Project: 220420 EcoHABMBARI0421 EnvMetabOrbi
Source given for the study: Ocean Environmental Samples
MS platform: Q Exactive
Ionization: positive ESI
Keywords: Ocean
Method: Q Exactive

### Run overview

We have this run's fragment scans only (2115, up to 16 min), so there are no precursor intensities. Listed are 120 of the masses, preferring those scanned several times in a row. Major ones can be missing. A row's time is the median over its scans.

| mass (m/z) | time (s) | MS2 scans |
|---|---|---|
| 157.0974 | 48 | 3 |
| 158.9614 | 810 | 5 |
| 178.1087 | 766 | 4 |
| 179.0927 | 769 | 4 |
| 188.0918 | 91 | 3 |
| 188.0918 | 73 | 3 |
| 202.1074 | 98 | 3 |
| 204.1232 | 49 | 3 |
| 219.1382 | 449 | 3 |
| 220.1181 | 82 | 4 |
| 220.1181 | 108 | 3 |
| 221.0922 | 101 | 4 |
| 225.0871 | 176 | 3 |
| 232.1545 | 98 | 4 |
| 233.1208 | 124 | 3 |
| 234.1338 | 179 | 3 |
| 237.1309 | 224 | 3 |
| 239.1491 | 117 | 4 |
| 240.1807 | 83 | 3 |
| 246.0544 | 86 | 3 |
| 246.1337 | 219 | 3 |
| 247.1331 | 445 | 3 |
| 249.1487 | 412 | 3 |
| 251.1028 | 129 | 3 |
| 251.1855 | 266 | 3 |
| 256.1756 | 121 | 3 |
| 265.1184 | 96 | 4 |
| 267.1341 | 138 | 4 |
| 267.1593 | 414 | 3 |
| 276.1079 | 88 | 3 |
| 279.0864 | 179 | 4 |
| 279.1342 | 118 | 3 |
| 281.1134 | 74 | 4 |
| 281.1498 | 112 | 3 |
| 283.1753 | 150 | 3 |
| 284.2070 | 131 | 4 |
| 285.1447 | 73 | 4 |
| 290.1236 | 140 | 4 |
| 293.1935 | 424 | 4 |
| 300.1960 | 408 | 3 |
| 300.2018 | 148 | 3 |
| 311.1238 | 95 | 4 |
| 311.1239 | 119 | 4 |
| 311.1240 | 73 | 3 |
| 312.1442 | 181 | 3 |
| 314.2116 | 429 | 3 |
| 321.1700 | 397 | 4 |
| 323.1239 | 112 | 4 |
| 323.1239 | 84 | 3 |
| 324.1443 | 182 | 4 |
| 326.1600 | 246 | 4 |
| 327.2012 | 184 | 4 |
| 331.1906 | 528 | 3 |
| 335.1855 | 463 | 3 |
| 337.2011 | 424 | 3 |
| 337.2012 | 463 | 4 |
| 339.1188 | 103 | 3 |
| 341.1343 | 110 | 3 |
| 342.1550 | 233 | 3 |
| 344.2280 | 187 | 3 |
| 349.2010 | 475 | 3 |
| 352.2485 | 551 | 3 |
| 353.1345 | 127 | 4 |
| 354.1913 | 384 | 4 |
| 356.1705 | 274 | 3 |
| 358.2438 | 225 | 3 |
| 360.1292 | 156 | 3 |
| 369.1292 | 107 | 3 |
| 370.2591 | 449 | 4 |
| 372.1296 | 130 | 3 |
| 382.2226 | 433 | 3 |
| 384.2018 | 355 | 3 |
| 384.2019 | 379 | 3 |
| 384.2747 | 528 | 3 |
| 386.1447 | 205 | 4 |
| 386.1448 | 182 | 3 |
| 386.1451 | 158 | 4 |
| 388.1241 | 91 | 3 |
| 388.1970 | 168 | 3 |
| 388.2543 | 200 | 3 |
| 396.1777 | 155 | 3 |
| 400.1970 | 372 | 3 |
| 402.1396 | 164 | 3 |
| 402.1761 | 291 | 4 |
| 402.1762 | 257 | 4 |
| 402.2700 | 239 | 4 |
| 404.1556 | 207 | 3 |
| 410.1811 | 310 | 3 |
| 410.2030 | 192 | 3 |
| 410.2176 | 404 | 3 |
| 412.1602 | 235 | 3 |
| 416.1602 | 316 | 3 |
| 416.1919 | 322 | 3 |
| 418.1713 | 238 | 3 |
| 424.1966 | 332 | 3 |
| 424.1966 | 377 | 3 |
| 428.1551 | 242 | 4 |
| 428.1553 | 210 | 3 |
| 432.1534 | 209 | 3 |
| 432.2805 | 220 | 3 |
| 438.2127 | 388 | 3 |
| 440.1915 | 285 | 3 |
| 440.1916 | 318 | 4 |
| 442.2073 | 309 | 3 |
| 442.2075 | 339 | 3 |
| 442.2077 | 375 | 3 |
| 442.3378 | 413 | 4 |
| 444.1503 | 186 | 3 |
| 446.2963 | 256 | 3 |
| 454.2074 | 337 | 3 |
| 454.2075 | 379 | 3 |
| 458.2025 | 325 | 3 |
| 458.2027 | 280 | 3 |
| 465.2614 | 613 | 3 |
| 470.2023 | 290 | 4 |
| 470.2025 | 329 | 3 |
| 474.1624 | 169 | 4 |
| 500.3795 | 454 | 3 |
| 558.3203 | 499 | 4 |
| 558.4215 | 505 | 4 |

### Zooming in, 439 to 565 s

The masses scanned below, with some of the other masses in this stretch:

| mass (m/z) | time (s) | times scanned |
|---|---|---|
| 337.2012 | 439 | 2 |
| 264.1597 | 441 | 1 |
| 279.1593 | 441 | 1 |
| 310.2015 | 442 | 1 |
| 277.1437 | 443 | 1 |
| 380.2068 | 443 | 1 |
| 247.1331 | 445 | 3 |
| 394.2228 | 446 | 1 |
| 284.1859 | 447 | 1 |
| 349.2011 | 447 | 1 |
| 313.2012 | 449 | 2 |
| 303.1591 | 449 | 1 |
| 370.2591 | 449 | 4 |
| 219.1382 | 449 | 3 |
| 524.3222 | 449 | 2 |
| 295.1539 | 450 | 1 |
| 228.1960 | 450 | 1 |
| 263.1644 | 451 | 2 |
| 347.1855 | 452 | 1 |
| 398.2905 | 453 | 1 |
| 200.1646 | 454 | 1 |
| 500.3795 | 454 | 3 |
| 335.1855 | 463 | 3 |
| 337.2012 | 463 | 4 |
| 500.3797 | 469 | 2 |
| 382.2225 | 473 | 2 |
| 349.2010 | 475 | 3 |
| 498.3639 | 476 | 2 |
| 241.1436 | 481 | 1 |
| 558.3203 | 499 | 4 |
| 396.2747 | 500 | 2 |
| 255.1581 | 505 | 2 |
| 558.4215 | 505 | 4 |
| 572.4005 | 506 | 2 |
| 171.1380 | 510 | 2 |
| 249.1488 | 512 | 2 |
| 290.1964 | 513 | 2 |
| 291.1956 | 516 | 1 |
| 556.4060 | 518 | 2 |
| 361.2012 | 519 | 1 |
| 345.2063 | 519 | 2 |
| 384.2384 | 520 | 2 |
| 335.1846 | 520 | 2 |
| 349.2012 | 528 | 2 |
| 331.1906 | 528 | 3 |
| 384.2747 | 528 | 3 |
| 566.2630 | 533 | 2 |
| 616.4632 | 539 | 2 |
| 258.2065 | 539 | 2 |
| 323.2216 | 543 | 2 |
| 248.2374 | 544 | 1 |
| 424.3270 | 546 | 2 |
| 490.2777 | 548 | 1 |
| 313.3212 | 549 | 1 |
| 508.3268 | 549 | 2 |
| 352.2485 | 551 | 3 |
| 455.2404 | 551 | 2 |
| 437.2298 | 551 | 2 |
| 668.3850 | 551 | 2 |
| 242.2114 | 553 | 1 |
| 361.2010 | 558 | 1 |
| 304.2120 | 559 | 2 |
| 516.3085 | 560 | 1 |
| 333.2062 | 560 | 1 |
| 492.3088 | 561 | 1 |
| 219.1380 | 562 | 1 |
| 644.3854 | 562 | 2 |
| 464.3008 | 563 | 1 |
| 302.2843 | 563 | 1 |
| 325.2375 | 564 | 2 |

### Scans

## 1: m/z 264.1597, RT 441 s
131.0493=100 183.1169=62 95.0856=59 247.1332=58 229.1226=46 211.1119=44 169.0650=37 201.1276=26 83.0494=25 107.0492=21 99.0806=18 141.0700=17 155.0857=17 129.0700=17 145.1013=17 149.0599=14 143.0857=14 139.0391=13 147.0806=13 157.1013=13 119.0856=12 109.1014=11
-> C15H22NO3+; most likely C15H18O3 as [M+NH4]+. No structure assigned. (p = 0.97).
Annotated peaks:
- 83.0494 = C5H7O+ (C10H15NO2 lost)
- 95.0856 = C7H11+ (C8H11NO3 lost)
- 99.0806 = C6H11O+ (C9H11NO2 lost)
- 107.0492 = C7H7O+ (C8H15NO2 lost)
- 109.1014 = C8H13+ (C7H9NO3 lost)
- 119.0856 = C9H11+ (C6H11NO3 lost)
- 129.0700 = C10H9+ (C5H13NO3 lost)
- 131.0493 = C9H7O+ (C6H15NO2 lost)
- 139.0391 = C7H7O3+ (C8H15N lost)
- 141.0700 = C11H9+
- 143.0857 = C11H11+ (C4H11NO3 lost)
- 145.1013 = C11H13+ (C4H9NO3 lost)
- 147.0806 = C10H11O+ (C5H11NO2 lost)
- 149.0599 = C9H9O2+ (C6H13NO lost)
- 155.0857 = C12H11+
- 157.1013 = C12H13+ (C3H9NO3 lost)
- 169.0650 = C12H9O+
- 183.1169 = C14H15+
- 201.1276 = C14H17O+ (CH5NO2 lost)
- 211.1119 = C15H15O+ (2 H2O + NH3 lost)
- 229.1226 = C15H17O2+ (H2O + NH3 lost)
- 247.1332 = C15H19O3+ (NH3 lost)

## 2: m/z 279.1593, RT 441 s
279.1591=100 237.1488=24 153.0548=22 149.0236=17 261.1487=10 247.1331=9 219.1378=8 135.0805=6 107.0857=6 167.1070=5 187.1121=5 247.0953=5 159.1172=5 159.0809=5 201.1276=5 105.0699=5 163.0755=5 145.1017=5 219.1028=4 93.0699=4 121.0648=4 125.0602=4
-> Composition C16H23O4+; not identified further. (p = 0.99).
Annotated peaks:
- 93.0699 = C7H9+ (C9H14O4 lost)
- 105.0699 = C8H9+ (C8H14O4 lost)
- 107.0857 = C8H11+ (C8H12O4 lost)
- 121.0648 = C8H9O+ (C8H14O3 lost)
- 125.0602 = C7H9O2+ (C9H14O2 lost)
- 135.0805 = C9H11O+ (C7H12O3 lost)
- 145.1017 = C11H13+ (C5H10O4 lost)
- 149.0236 = C8H5O3+ (C8H18O lost)
- 153.0548 = C8H9O3+ (C8H14O lost)
- 159.0809 = C11H11O+ (C5H12O3 lost)
- 159.1172 = C12H15+ (C4H8O4 lost)
- 163.0755 = C10H11O2+ (C6H12O2 lost)
- 167.1070 = C10H15O2+ (C6H8O2 lost)
- 187.1121 = C13H15O+ (C3H8O3 lost)
- 201.1276 = C14H17O+ (C2H6O3 lost)
- 219.1378 = C14H19O2+ (C2H4O2 lost)
- 237.1488 = C14H21O3+ (C2H2O lost)
- 247.1331 = C15H19O3+ (CH4O lost)
- 261.1487 = C16H21O3+ (H2O lost)
- 279.1591 = C16H23O4+ (precursor)

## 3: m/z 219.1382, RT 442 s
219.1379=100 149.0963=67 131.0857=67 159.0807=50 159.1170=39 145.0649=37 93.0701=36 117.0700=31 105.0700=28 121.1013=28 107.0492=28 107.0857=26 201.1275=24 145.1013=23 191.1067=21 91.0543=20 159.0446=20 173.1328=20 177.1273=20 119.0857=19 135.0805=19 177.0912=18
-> Composition C14H19O2+; not identified further. (p = 1.00).
Annotated peaks:
- 91.0543 = C7H7+ (C7H12O2 lost)
- 93.0701 = C7H9+ (C7H10O2 lost)
- 105.0700 = C8H9+ (C6H10O2 lost)
- 107.0492 = C7H7O+ (C7H12O lost)
- 107.0857 = C8H11+ (C6H8O2 lost)
- 117.0700 = C9H9+ (C5H10O2 lost)
- 119.0857 = C9H11+ (C5H8O2 lost)
- 121.1013 = C9H13+ (C5H6O2 lost)
- 131.0857 = C10H11+ (C4H8O2 lost)
- 135.0805 = C9H11O+ (C5H8O lost)
- 145.0649 = C10H9O+ (C4H10O lost)
- 145.1013 = C11H13+ (C3H6O2 lost)
- 149.0963 = C10H13O+ (C4H6O lost)
- 159.0807 = C11H11O+ (C3H8O lost)
- 159.1170 = C12H15+ (C2H4O2 lost)
- 173.1328 = C13H17+ (CH2O2 lost)
- 177.0912 = C11H13O2+ (C3H6 lost)
- 177.1273 = C12H17O+ (C2H2O lost)
- 191.1067 = C12H15O2+ (C2H4 lost)
- 201.1275 = C14H17O+ (H2O lost)
- 219.1379 = C14H19O2+ (precursor)

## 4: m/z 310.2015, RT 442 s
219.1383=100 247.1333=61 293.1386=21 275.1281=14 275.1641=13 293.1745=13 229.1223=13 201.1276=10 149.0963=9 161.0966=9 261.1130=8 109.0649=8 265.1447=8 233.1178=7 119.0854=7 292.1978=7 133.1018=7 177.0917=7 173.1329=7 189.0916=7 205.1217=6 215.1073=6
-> C17H28NO4+; most likely C17H24O4 as [M+NH4]+. No structure assigned. (p = 0.98).
Annotated peaks:
- 109.0649 = C7H9O+
- 119.0854 = C9H11+ (C8H17NO4 lost)
- 133.1018 = C10H13+ (C7H15NO4 lost)
- 149.0963 = C10H13O+ (C7H15NO3 lost)
- 161.0966 = C11H13O+ (C6H15NO3 lost)
- 173.1329 = C13H17+ (C4H11NO4 lost)
- 177.0917 = C11H13O2+ (C6H15NO2 lost)
- 201.1276 = C14H17O+
- 205.1217 = C13H17O2+ (C4H11NO2 lost)
- 215.1073 = C14H15O2+
- 219.1383 = C14H19O2+ (C3H9NO2 lost)
- 229.1223 = C15H17O2+
- 233.1178 = C14H17O3+
- 247.1333 = C15H19O3+
- 265.1447 = C15H21O4+ (C2H7N lost)
- 275.1641 = C17H23O3+ (H2O + NH3 lost)
- 293.1745 = C17H25O4+ (NH3 lost)

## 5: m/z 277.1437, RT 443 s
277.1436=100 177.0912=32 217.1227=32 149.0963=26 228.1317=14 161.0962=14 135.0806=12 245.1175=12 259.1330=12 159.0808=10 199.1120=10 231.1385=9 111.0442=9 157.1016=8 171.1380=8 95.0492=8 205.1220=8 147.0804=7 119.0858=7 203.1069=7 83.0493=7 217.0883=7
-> Composition C16H21O4+; not identified further. (p = 0.99).
Annotated peaks:
- 83.0493 = C5H7O+ (C11H14O3 lost)
- 95.0492 = C6H7O+ (C10H14O3 lost)
- 111.0442 = C6H7O2+ (C10H14O2 lost)
- 119.0858 = C9H11+ (C7H10O4 lost)
- 135.0806 = C9H11O+ (C7H10O3 lost)
- 147.0804 = C10H11O+ (C6H10O3 lost)
- 149.0963 = C10H13O+ (C6H8O3 lost)
- 157.1016 = C12H13+ (C4H8O4 lost)
- 159.0808 = C11H11O+ (C5H10O3 lost)
- 161.0962 = C11H13O+ (C5H8O3 lost)
- 177.0912 = C11H13O2+ (C5H8O2 lost)
- 199.1120 = C14H15O+ (C2H6O3 lost)
- 203.1069 = C13H15O2+ (C3H6O2 lost)
- 205.1220 = C13H17O2+ (C3H4O2 lost)
- 217.1227 = C14H17O2+ (C2H4O2 lost)
- 231.1385 = C15H19O2+ (CH2O2 lost)
- 245.1175 = C15H17O3+ (CH4O lost)
- 259.1330 = C16H19O3+ (H2O lost)
- 277.1436 = C16H21O4+ (precursor)

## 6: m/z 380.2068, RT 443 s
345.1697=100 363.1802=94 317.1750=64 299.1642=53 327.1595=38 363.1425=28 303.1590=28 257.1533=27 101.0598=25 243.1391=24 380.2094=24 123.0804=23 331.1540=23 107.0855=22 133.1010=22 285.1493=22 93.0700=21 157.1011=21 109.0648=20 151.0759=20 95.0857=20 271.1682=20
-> C20H30NO6+; most likely C20H26O6 as [M+NH4]+. No structure assigned. (p = 0.95).
Annotated peaks:
- 93.0700 = C7H9+
- 95.0857 = C7H11+
- 101.0598 = C5H9O2+
- 107.0855 = C8H11+
- 109.0648 = C7H9O+
- 123.0804 = C8H11O+
- 133.1010 = C10H13+
- 151.0759 = C9H11O2+
- 157.1011 = C12H13+
- 243.1391 = C16H19O2+ (C4H11NO4 lost)
- 257.1533 = C17H21O2+ (C3H9NO4 lost)
- 285.1493 = C18H21O3+
- 299.1642 = C19H23O3+
- 303.1590 = C18H23O4+ (C2H7NO2 lost)
- 317.1750 = C19H25O4+ (CH5NO2 lost)
- 327.1595 = C20H23O4+ (2 H2O + NH3 lost)
- 331.1540 = C19H23O5+
- 345.1697 = C20H25O5+ (H2O + NH3 lost)
- 363.1802 = C20H27O6+ (NH3 lost)
- 380.2094 = C20H30NO6+ (precursor)

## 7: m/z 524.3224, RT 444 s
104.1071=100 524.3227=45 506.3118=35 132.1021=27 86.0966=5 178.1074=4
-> Tentative composition C28H46NO8+. (p = 0.84).
Annotated peaks:
- 86.0966 = C5H12N+
- 104.1071 = C5H14NO+
- 132.1021 = C6H14NO2+
- 178.1074 = C7H16NO4+
- 506.3118 = C28H44NO7+ (H2O lost)
- 524.3227 = C28H46NO8+ (precursor)

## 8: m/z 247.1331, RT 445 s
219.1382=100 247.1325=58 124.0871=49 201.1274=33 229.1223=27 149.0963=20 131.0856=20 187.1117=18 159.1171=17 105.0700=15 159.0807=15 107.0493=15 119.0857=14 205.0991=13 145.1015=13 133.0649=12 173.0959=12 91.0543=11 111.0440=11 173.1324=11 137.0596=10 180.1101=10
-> Elutes with scan 1, and the two masses fit one molecule, C15H18O3, as [M+NH4]+ there and [M+H]+ here. The ion is then C15H19O3+.
Annotated peaks:
- 91.0543 = C7H7+ (C8H12O3 lost)
- 105.0700 = C8H9+ (C7H10O3 lost)
- 107.0493 = C7H7O+ (C8H12O2 lost)
- 111.0440 = C6H7O2+ (C9H12O lost)
- 119.0857 = C9H11+ (C6H8O3 lost)
- 131.0856 = C10H11+ (C5H8O3 lost)
- 133.0649 = C9H9O+ (C6H10O2 lost)
- 137.0596 = C8H9O2+ (C7H10O lost)
- 145.1015 = C11H13+ (C4H6O3 lost)
- 149.0963 = C10H13O+ (C5H6O2 lost)
- 159.0807 = C11H11O+ (C4H8O2 lost)
- 159.1171 = C12H15+ (C3H4O3 lost)
- 173.0959 = C12H13O+ (C3H6O2 lost)
- 173.1324 = C13H17+ (C2H2O3 lost)
- 187.1117 = C13H15O+ (C2H4O2 lost)
- 201.1274 = C14H17O+ (CH2O2 lost)
- 219.1382 = C14H19O2+ (CO lost)
- 229.1223 = C15H17O2+ (H2O lost)
- 247.1325 = C15H19O3+ (precursor)

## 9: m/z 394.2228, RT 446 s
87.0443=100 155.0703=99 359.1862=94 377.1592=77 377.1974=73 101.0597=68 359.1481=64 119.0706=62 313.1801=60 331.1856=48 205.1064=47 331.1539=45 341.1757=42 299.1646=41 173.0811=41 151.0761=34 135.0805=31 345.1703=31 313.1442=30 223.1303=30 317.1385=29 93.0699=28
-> C21H32NO6+; most likely C21H28O6 as [M+NH4]+. No structure assigned. (p = 0.97).
Annotated peaks:
- 87.0443 = C4H7O2+
- 93.0699 = C7H9+
- 101.0597 = C5H9O2+
- 119.0706 = C5H11O3+
- 135.0805 = C9H11O+
- 151.0761 = C9H11O2+
- 155.0703 = C8H11O3+
- 173.0811 = C8H13O4+
- 205.1064 = C9H17O5+ (C12H15NO lost)
- 299.1646 = C19H23O3+
- 313.1442 = C19H21O4+
- 313.1801 = C20H25O3+
- 317.1385 = C18H21O5+
- 331.1539 = C19H23O5+
- 341.1757 = C21H25O4+ (2 H2O + NH3 lost)
- 345.1703 = C20H25O5+
- 359.1862 = C21H27O5+ (H2O + NH3 lost)
- 377.1974 = C21H29O6+ (NH3 lost)

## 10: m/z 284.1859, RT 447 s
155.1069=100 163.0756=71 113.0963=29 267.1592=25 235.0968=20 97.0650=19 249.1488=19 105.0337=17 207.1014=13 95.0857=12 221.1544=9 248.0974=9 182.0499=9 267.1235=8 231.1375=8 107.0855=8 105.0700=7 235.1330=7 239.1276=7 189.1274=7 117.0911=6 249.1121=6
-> C15H26NO4+; most likely C15H22O4 as [M+NH4]+. No structure assigned. (p = 0.92).
Annotated peaks:
- 95.0857 = C7H11+ (C8H15NO4 lost)
- 97.0650 = C6H9O+ (C9H17NO3 lost)
- 105.0337 = C7H5O+
- 105.0700 = C8H9+ (C7H17NO4 lost)
- 107.0855 = C8H11+ (C7H15NO4 lost)
- 113.0963 = C7H13O+ (C8H13NO3 lost)
- 117.0911 = C6H13O2+ (C9H13NO2 lost)
- 155.1069 = C9H15O2+ (C6H11NO2 lost)
- 189.1274 = C13H17O+
- 207.1014 = C12H15O3+
- 221.1544 = C14H21O2+ (CH5NO2 lost)
- 231.1375 = C15H19O2+ (2 H2O + NH3 lost)
- 235.1330 = C14H19O3+
- 239.1276 = C13H19O4+ (C2H7N lost)
- 249.1488 = C15H21O3+ (H2O + NH3 lost)
- 267.1592 = C15H23O4+ (NH3 lost)

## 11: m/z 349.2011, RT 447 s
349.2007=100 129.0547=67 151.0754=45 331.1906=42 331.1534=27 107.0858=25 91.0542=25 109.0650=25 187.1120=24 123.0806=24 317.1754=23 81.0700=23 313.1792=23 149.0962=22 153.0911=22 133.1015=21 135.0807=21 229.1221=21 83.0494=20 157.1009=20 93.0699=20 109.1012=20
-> Composition C20H29O5+; not identified further. (p = 0.99).
Annotated peaks:
- 81.0700 = C6H9+
- 83.0494 = C5H7O+
- 91.0542 = C7H7+
- 93.0699 = C7H9+
- 107.0858 = C8H11+
- 109.0650 = C7H9O+
- 109.1012 = C8H13+
- 123.0806 = C8H11O+
- 129.0547 = C6H9O3+
- 133.1015 = C10H13+
- 135.0807 = C9H11O+
- 149.0962 = C10H13O+
- 151.0754 = C9H11O2+ (C11H18O3 lost)
- 153.0911 = C9H13O2+ (C11H16O3 lost)
- 157.1009 = C12H13+ (C8H16O5 lost)
- 187.1120 = C13H15O+ (C7H14O4 lost)
- 229.1221 = C15H17O2+ (C5H12O3 lost)
- 313.1792 = C20H25O3+ (2 H2O lost)
- 317.1754 = C19H25O4+ (CH4O lost)
- 331.1906 = C20H27O4+ (H2O lost)
- 349.2007 = C20H29O5+ (precursor)

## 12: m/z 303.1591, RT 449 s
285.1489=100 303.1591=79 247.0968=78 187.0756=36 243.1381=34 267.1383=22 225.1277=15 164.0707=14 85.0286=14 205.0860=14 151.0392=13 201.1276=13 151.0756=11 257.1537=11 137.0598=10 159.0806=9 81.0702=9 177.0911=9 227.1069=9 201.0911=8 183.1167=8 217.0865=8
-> Composition C18H23O4+; not identified further. (p = 1.00).
Annotated peaks:
- 81.0702 = C6H9+
- 85.0286 = C4H5O2+
- 137.0598 = C8H9O2+ (C10H14O2 lost)
- 151.0392 = C8H7O3+ (C10H16O lost)
- 151.0756 = C9H11O2+ (C9H12O2 lost)
- 159.0806 = C11H11O+ (C7H12O3 lost)
- 177.0911 = C11H13O2+ (C7H10O2 lost)
- 183.1167 = C14H15+ (C4H8O4 lost)
- 187.0756 = C12H11O2+ (C6H12O2 lost)
- 201.0911 = C13H13O2+ (C5H10O2 lost)
- 201.1276 = C14H17O+ (C4H6O3 lost)
- 205.0860 = C12H13O3+ (C6H10O lost)
- 217.0865 = C13H13O3+ (C5H10O lost)
- 225.1277 = C16H17O+ (C2H6O3 lost)
- 227.1069 = C15H15O2+ (C3H8O2 lost)
- 243.1381 = C16H19O2+ (C2H4O2 lost)
- 247.0968 = C14H15O4+ (C4H8 lost)
- 257.1537 = C17H21O2+ (CH2O2 lost)
- 267.1383 = C18H19O2+ (2 H2O lost)
- 285.1489 = C18H21O3+ (H2O lost)
- 303.1591 = C18H23O4+ (precursor)

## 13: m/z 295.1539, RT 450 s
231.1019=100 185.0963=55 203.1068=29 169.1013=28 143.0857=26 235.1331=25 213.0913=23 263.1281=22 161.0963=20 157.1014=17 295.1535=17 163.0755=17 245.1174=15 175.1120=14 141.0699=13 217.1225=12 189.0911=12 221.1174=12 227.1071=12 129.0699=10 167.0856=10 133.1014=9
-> C16H23O5+; most likely C16H22O5 as [M+H]+. No structure assigned. (p = 0.89).
Annotated peaks:
- 129.0699 = C10H9+ (C6H14O5 lost)
- 133.1014 = C10H13+ (C6H10O5 lost)
- 141.0699 = C11H9+
- 143.0857 = C11H11+ (C5H12O5 lost)
- 157.1014 = C12H13+ (C4H10O5 lost)
- 161.0963 = C11H13O+ (C5H10O4 lost)
- 163.0755 = C10H11O2+ (C6H12O3 lost)
- 167.0856 = C13H11+
- 169.1013 = C13H13+
- 175.1120 = C12H15O+ (C4H8O4 lost)
- 185.0963 = C13H13O+
- 189.0911 = C12H13O2+ (C4H10O3 lost)
- 203.1068 = C13H15O2+ (C3H8O3 lost)
- 213.0913 = C14H13O2+
- 217.1225 = C14H17O2+ (C2H6O3 lost)
- 221.1174 = C13H17O3+ (C3H6O2 lost)
- 227.1071 = C15H15O2+
- 231.1019 = C14H15O3+
- 235.1331 = C14H19O3+ (C2H4O2 lost)
- 245.1174 = C15H17O3+
- 263.1281 = C15H19O4+ (CH4O lost)
- 295.1535 = C16H23O5+ (precursor)

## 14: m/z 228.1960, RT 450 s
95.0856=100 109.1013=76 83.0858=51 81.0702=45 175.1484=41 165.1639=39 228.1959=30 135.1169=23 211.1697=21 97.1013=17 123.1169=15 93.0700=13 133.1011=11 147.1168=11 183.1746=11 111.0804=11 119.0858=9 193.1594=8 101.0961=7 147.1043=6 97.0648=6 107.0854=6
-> Composition C13H26NO2+; not identified further. (p = 1.00). Likely class: Fatty Acyls.
Annotated peaks:
- 81.0702 = C6H9+ (C7H17NO2 lost)
- 83.0858 = C6H11+ (C7H15NO2 lost)
- 93.0700 = C7H9+
- 95.0856 = C7H11+ (C6H15NO2 lost)
- 97.0648 = C6H9O+ (C7H17NO lost)
- 97.1013 = C7H13+ (C6H13NO2 lost)
- 101.0961 = C6H13O+ (C7H13NO lost)
- 107.0854 = C8H11+
- 109.1013 = C8H13+ (C5H13NO2 lost)
- 111.0804 = C7H11O+ (C6H15NO lost)
- 119.0858 = C9H11+
- 123.1169 = C9H15+ (C4H11NO2 lost)
- 133.1011 = C10H13+
- 135.1169 = C10H15+
- 147.1168 = C11H15+
- 165.1639 = C12H21+ (CH5NO2 lost)
- 175.1484 = C13H19+ (2 H2O + NH3 lost)
- 183.1746 = C12H23O+ (CH3NO lost)
- 193.1594 = C13H21O+ (H2O + NH3 lost)
- 211.1697 = C13H23O2+ (NH3 lost)
- 228.1959 = C13H26NO2+ (precursor)

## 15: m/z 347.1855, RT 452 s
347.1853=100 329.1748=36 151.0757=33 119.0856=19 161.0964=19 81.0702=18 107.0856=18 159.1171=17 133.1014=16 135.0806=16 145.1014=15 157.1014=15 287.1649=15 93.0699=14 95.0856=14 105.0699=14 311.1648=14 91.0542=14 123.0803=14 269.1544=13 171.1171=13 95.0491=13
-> Composition C20H27O5+; not identified further. (p = 0.99).
Annotated peaks:
- 81.0702 = C6H9+
- 91.0542 = C7H7+
- 93.0699 = C7H9+
- 95.0491 = C6H7O+
- 95.0856 = C7H11+
- 105.0699 = C8H9+
- 107.0856 = C8H11+
- 119.0856 = C9H11+
- 123.0803 = C8H11O+
- 133.1014 = C10H13+
- 135.0806 = C9H11O+
- 145.1014 = C11H13+
- 151.0757 = C9H11O2+ (C11H16O3 lost)
- 157.1014 = C12H13+ (C8H14O5 lost)
- 159.1171 = C12H15+ (C8H12O5 lost)
- 161.0964 = C11H13O+ (C9H14O4 lost)
- 171.1171 = C13H15+ (C7H12O5 lost)
- 269.1544 = C18H21O2+ (C2H6O3 lost)
- 287.1649 = C18H23O3+ (C2H4O2 lost)
- 311.1648 = C20H23O3+ (2 H2O lost)
- 329.1748 = C20H25O4+ (H2O lost)
- 347.1853 = C20H27O5+ (precursor)

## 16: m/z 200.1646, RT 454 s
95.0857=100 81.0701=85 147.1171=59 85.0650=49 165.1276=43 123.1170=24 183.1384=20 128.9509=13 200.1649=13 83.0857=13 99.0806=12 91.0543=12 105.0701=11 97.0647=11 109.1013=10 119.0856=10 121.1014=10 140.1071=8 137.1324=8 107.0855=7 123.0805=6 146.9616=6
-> Composition C11H22NO2+; not identified further. (p = 0.96).
Annotated peaks:
- 81.0701 = C6H9+ (C5H13NO2 lost)
- 83.0857 = C6H11+ (C5H11NO2 lost)
- 85.0650 = C5H9O+ (C6H13NO lost)
- 91.0543 = C7H7+
- 95.0857 = C7H11+ (C4H11NO2 lost)
- 97.0647 = C6H9O+ (C5H13NO lost)
- 99.0806 = C6H11O+ (C5H11NO lost)
- 105.0701 = C8H9+
- 107.0855 = C8H11+
- 109.1013 = C8H13+ (C3H9NO2 lost)
- 119.0856 = C9H11+
- 121.1014 = C9H13+
- 123.0805 = C8H11O+
- 123.1170 = C9H15+ (C2H7NO2 lost)
- 137.1324 = C10H17+ (CH5NO2 lost)
- 140.1071 = C8H14NO+ (C3H8O lost)
- 147.1171 = C11H15+ (2 H2O + NH3 lost)
- 165.1276 = C11H17O+ (H2O + NH3 lost)
- 183.1384 = C11H19O2+ (NH3 lost)
- 200.1649 = C11H22NO2+ (precursor)

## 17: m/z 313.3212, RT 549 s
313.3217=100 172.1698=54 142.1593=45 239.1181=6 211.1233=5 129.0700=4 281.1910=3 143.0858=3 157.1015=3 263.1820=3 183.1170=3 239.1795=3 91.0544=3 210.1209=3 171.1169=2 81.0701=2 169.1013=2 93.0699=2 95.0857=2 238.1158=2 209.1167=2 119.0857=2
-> C19H41N2O+; most likely C19H40N2O as [M+H]+. No structure assigned. (p = 0.93). Likely class: Carboxylic acids and derivatives.
Annotated peaks:
- 81.0701 = C6H9+
- 91.0544 = C7H7+
- 93.0699 = C7H9+
- 95.0857 = C7H11+
- 119.0857 = C9H11+
- 142.1593 = C9H20N+ (C10H21NO lost)
- 172.1698 = C10H22NO+ (C9H19N lost)
- 313.3217 = C19H41N2O+ (precursor)

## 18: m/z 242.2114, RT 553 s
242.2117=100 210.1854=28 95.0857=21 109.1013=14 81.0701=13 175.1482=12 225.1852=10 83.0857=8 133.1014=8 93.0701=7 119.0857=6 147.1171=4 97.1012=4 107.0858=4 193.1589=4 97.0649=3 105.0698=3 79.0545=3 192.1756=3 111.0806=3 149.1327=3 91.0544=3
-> Composition C14H28NO2+; not identified further. (p = 1.00).
Annotated peaks:
- 79.0545 = C6H7+
- 81.0701 = C6H9+ (C8H19NO2 lost)
- 83.0857 = C6H11+ (C8H17NO2 lost)
- 91.0544 = C7H7+
- 93.0701 = C7H9+
- 95.0857 = C7H11+ (C7H17NO2 lost)
- 97.0649 = C6H9O+ (C8H19NO lost)
- 97.1012 = C7H13+ (C7H15NO2 lost)
- 105.0698 = C8H9+
- 107.0858 = C8H11+
- 109.1013 = C8H13+ (C6H15NO2 lost)
- 111.0806 = C7H11O+ (C7H17NO lost)
- 119.0857 = C9H11+
- 133.1014 = C10H13+
- 147.1171 = C11H15+
- 149.1327 = C11H17+
- 175.1482 = C13H19+
- 192.1756 = C13H22N+
- 193.1589 = C13H21O+
- 210.1854 = C13H24NO+ (CH4O lost)
- 225.1852 = C14H25O2+ (NH3 lost)
- 242.2117 = C14H28NO2+ (precursor)

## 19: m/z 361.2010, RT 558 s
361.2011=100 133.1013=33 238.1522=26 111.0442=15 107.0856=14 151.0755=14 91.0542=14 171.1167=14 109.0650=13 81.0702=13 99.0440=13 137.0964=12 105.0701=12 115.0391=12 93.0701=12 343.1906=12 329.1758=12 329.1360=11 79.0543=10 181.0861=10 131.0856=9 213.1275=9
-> Composition C21H29O5+; not identified further. (p = 1.00).
Annotated peaks:
- 79.0543 = C6H7+
- 81.0702 = C6H9+
- 91.0542 = C7H7+
- 93.0701 = C7H9+
- 99.0440 = C5H7O2+
- 105.0701 = C8H9+
- 107.0856 = C8H11+
- 109.0650 = C7H9O+
- 111.0442 = C6H7O2+
- 115.0391 = C5H7O3+
- 131.0856 = C10H11+
- 133.1013 = C10H13+
- 137.0964 = C9H13O+
- 151.0755 = C9H11O2+
- 171.1167 = C13H15+ (C8H14O5 lost)
- 181.0861 = C10H13O3+ (C11H16O2 lost)
- 213.1275 = C15H17O+ (C6H12O4 lost)
- 329.1758 = C20H25O4+ (CH4O lost)
- 343.1906 = C21H27O4+ (H2O lost)
- 361.2011 = C21H29O5+ (precursor)

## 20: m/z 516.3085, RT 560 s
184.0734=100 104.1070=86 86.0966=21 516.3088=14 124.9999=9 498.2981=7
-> Lipid: LPC 18:4 (C26H46NO7P, [M+H]+).
Annotated peaks:
- 86.0966 = C5H12N+
- 104.1070 = C5H14NO+
- 124.9999 = C2H6O4P+
- 184.0734 = C5H15NO4P+
- 498.2981 = C26H45NO6P+ (H2O lost)
- 516.3088 = C26H47NO7P+ (precursor)

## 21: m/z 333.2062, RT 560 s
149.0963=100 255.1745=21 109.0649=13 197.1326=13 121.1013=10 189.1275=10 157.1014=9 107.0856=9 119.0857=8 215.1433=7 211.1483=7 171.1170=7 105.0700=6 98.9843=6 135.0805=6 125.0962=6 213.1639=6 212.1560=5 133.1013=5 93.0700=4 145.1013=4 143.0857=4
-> Composition C20H29O4+; not identified further. (p = 1.00).
Annotated peaks:
- 93.0700 = C7H9+
- 105.0700 = C8H9+
- 107.0856 = C8H11+
- 109.0649 = C7H9O+
- 119.0857 = C9H11+
- 121.1013 = C9H13+
- 125.0962 = C8H13O+
- 133.1013 = C10H13+
- 135.0805 = C9H11O+ (C11H18O3 lost)
- 143.0857 = C11H11+ (C9H18O4 lost)
- 145.1013 = C11H13+ (C9H16O4 lost)
- 149.0963 = C10H13O+ (C10H16O3 lost)
- 157.1014 = C12H13+ (C8H16O4 lost)
- 171.1170 = C13H15+ (C7H14O4 lost)
- 189.1275 = C13H17O+ (C7H12O3 lost)
- 197.1326 = C15H17+ (C5H12O4 lost)
- 211.1483 = C16H19+ (C4H10O4 lost)
- 213.1639 = C16H21+ (C4H8O4 lost)
- 215.1433 = C15H19O+ (C5H10O3 lost)
- 255.1745 = C18H23O+ (C2H6O3 lost)

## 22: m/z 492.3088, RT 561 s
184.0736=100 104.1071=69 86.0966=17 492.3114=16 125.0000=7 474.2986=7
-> Level 3: LPC 16:2 | C24H46NO7P | [M+H]+.
Annotated peaks:
- 86.0966 = C5H12N+
- 104.1071 = C5H14NO+
- 125.0000 = C2H6O4P+
- 184.0736 = C5H15NO4P+
- 474.2986 = C24H45NO6P+ (H2O lost)
- 492.3114 = C24H47NO7P+ (precursor)

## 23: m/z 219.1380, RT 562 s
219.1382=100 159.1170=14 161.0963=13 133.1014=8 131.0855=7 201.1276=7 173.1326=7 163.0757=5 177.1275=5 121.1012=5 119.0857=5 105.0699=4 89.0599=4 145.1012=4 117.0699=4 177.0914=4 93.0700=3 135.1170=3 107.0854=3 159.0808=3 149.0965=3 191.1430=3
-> Composition C14H19O2+; not identified further. (p = 1.00).
Annotated peaks:
- 93.0700 = C7H9+ (C7H10O2 lost)
- 105.0699 = C8H9+ (C6H10O2 lost)
- 107.0854 = C8H11+ (C6H8O2 lost)
- 117.0699 = C9H9+ (C5H10O2 lost)
- 119.0857 = C9H11+ (C5H8O2 lost)
- 121.1012 = C9H13+ (C5H6O2 lost)
- 131.0855 = C10H11+ (C4H8O2 lost)
- 133.1014 = C10H13+ (C4H6O2 lost)
- 135.1170 = C10H15+ (C4H4O2 lost)
- 145.1012 = C11H13+ (C3H6O2 lost)
- 149.0965 = C10H13O+ (C4H6O lost)
- 159.0808 = C11H11O+ (C3H8O lost)
- 159.1170 = C12H15+ (C2H4O2 lost)
- 161.0963 = C11H13O+ (C3H6O lost)
- 163.0757 = C10H11O2+ (C4H8 lost)
- 173.1326 = C13H17+ (CH2O2 lost)
- 177.0914 = C11H13O2+ (C3H6 lost)
- 177.1275 = C12H17O+ (C2H2O lost)
- 191.1430 = C13H19O+ (CO lost)
- 201.1276 = C14H17O+ (H2O lost)
- 219.1382 = C14H19O2+ (precursor)

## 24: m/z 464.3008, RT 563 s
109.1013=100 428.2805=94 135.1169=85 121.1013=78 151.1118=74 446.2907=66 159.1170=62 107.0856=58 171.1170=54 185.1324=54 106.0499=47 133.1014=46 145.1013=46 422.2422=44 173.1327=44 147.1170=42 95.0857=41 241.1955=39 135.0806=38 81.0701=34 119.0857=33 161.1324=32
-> Composition C26H42NO6+; not identified further. (p = 1.00).
Annotated peaks:
- 81.0701 = C6H9+
- 95.0857 = C7H11+
- 106.0499 = C3H8NO3+
- 107.0856 = C8H11+
- 109.1013 = C8H13+
- 119.0857 = C9H11+
- 121.1013 = C9H13+
- 133.1014 = C10H13+
- 135.0806 = C9H11O+
- 135.1169 = C10H15+
- 145.1013 = C11H13+
- 147.1170 = C11H15+
- 151.1118 = C10H15O+
- 159.1170 = C12H15+
- 161.1324 = C12H17+
- 171.1170 = C13H15+
- 173.1327 = C13H17+
- 185.1324 = C14H17+
- 241.1955 = C18H25+
- 428.2805 = C26H38NO4+ (2 H2O lost)
- 446.2907 = C26H40NO5+ (H2O lost)

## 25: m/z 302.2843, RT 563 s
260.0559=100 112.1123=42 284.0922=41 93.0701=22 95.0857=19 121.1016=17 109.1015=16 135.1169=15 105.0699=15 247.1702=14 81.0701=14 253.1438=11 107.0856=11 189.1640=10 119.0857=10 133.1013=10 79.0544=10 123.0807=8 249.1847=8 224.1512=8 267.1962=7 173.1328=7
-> Fragments with one fitting formula: 173.1328 C13H17+, 135.1169 C10H15+, 133.1013 C10H13+, 121.1016 C9H13+, 119.0857 C9H11+, 112.1123 C7H14N+, 109.1015 C8H13+, 107.0856 C8H11+, 105.0699 C8H9+, 95.0857 C7H11+, 93.0701 C7H9+, 81.0701 C6H9+, 79.0544 C6H7+.

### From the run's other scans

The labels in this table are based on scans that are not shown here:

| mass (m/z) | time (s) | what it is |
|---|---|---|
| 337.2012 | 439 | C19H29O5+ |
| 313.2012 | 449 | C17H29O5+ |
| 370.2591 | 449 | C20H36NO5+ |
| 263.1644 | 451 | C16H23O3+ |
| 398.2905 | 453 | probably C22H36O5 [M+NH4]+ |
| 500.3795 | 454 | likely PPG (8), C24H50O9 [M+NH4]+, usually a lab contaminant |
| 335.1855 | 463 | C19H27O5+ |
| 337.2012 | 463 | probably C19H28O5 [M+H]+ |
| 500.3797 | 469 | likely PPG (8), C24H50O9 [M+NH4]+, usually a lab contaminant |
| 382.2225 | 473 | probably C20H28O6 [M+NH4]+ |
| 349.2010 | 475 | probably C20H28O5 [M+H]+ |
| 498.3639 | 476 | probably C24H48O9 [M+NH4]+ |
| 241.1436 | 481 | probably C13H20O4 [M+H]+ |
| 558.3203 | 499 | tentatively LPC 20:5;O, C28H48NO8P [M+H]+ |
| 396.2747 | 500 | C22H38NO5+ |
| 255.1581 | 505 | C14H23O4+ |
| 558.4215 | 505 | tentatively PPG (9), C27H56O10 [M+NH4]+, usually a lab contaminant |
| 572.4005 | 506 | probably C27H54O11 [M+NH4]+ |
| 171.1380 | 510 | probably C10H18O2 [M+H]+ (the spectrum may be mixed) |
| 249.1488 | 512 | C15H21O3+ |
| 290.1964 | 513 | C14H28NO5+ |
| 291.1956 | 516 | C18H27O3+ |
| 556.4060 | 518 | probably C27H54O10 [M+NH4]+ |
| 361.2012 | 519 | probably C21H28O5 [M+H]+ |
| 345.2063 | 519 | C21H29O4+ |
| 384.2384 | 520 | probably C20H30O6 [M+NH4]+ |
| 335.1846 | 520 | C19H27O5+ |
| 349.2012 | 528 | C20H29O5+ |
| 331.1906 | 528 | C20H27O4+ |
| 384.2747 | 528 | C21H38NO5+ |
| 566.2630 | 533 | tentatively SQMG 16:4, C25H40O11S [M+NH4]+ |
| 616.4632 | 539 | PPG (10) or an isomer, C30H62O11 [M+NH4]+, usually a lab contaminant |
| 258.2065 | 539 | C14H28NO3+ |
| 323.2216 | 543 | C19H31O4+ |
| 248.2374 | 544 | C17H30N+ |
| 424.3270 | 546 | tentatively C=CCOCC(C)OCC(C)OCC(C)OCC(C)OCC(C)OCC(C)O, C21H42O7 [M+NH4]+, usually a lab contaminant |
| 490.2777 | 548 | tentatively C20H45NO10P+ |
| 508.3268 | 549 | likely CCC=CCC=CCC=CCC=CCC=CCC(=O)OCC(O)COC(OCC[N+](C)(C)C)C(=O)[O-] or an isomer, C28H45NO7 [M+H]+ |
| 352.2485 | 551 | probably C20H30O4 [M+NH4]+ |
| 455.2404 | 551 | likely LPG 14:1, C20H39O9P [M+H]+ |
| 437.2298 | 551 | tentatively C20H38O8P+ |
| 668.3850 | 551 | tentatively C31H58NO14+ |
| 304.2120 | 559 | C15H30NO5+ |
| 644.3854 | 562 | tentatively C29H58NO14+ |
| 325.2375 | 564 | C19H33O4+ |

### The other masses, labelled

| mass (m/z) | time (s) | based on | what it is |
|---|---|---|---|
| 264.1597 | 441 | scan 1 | probably C15H18O3 [M+NH4]+ |
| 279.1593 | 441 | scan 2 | C16H23O4+ |
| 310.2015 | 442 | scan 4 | probably C17H24O4 [M+NH4]+ |
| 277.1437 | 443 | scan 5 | C16H21O4+ |
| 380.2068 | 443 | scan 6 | probably C20H26O6 [M+NH4]+ |
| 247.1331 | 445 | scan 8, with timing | probably [M+H]+ of the molecule that gives 264.1597 (C15H18O3) |
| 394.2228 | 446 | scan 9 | probably C21H28O6 [M+NH4]+ |
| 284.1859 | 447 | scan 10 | probably C15H22O4 [M+NH4]+ |
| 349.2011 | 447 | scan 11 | C20H29O5+ |
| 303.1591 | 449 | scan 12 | C18H23O4+ |
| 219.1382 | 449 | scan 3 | C14H19O2+ |
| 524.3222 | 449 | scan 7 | tentatively C28H46NO8+ |
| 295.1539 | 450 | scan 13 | probably C16H22O5 [M+H]+ |
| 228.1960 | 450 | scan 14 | C13H26NO2+ |
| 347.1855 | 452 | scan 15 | C20H27O5+ |
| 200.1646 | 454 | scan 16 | C11H22NO2+ |
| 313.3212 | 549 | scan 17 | probably C19H40N2O [M+H]+ |
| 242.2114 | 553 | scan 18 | C14H28NO2+ |
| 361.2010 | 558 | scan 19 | C21H29O5+ |
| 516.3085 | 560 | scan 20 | LPC 18:4, C26H46NO7P [M+H]+ |
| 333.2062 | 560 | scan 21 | C20H29O4+ |
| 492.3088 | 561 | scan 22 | LPC 16:2, C24H46NO7P [M+H]+ |
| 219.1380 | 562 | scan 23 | C14H19O2+ |
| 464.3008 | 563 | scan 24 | C26H42NO6+ |
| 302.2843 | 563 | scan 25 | not assigned |

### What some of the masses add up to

- At 441 s, 2 masses probably come from one molecule, C15H18O3: 264.1597 [M+NH4]+ and 247.1331 [M+H]+.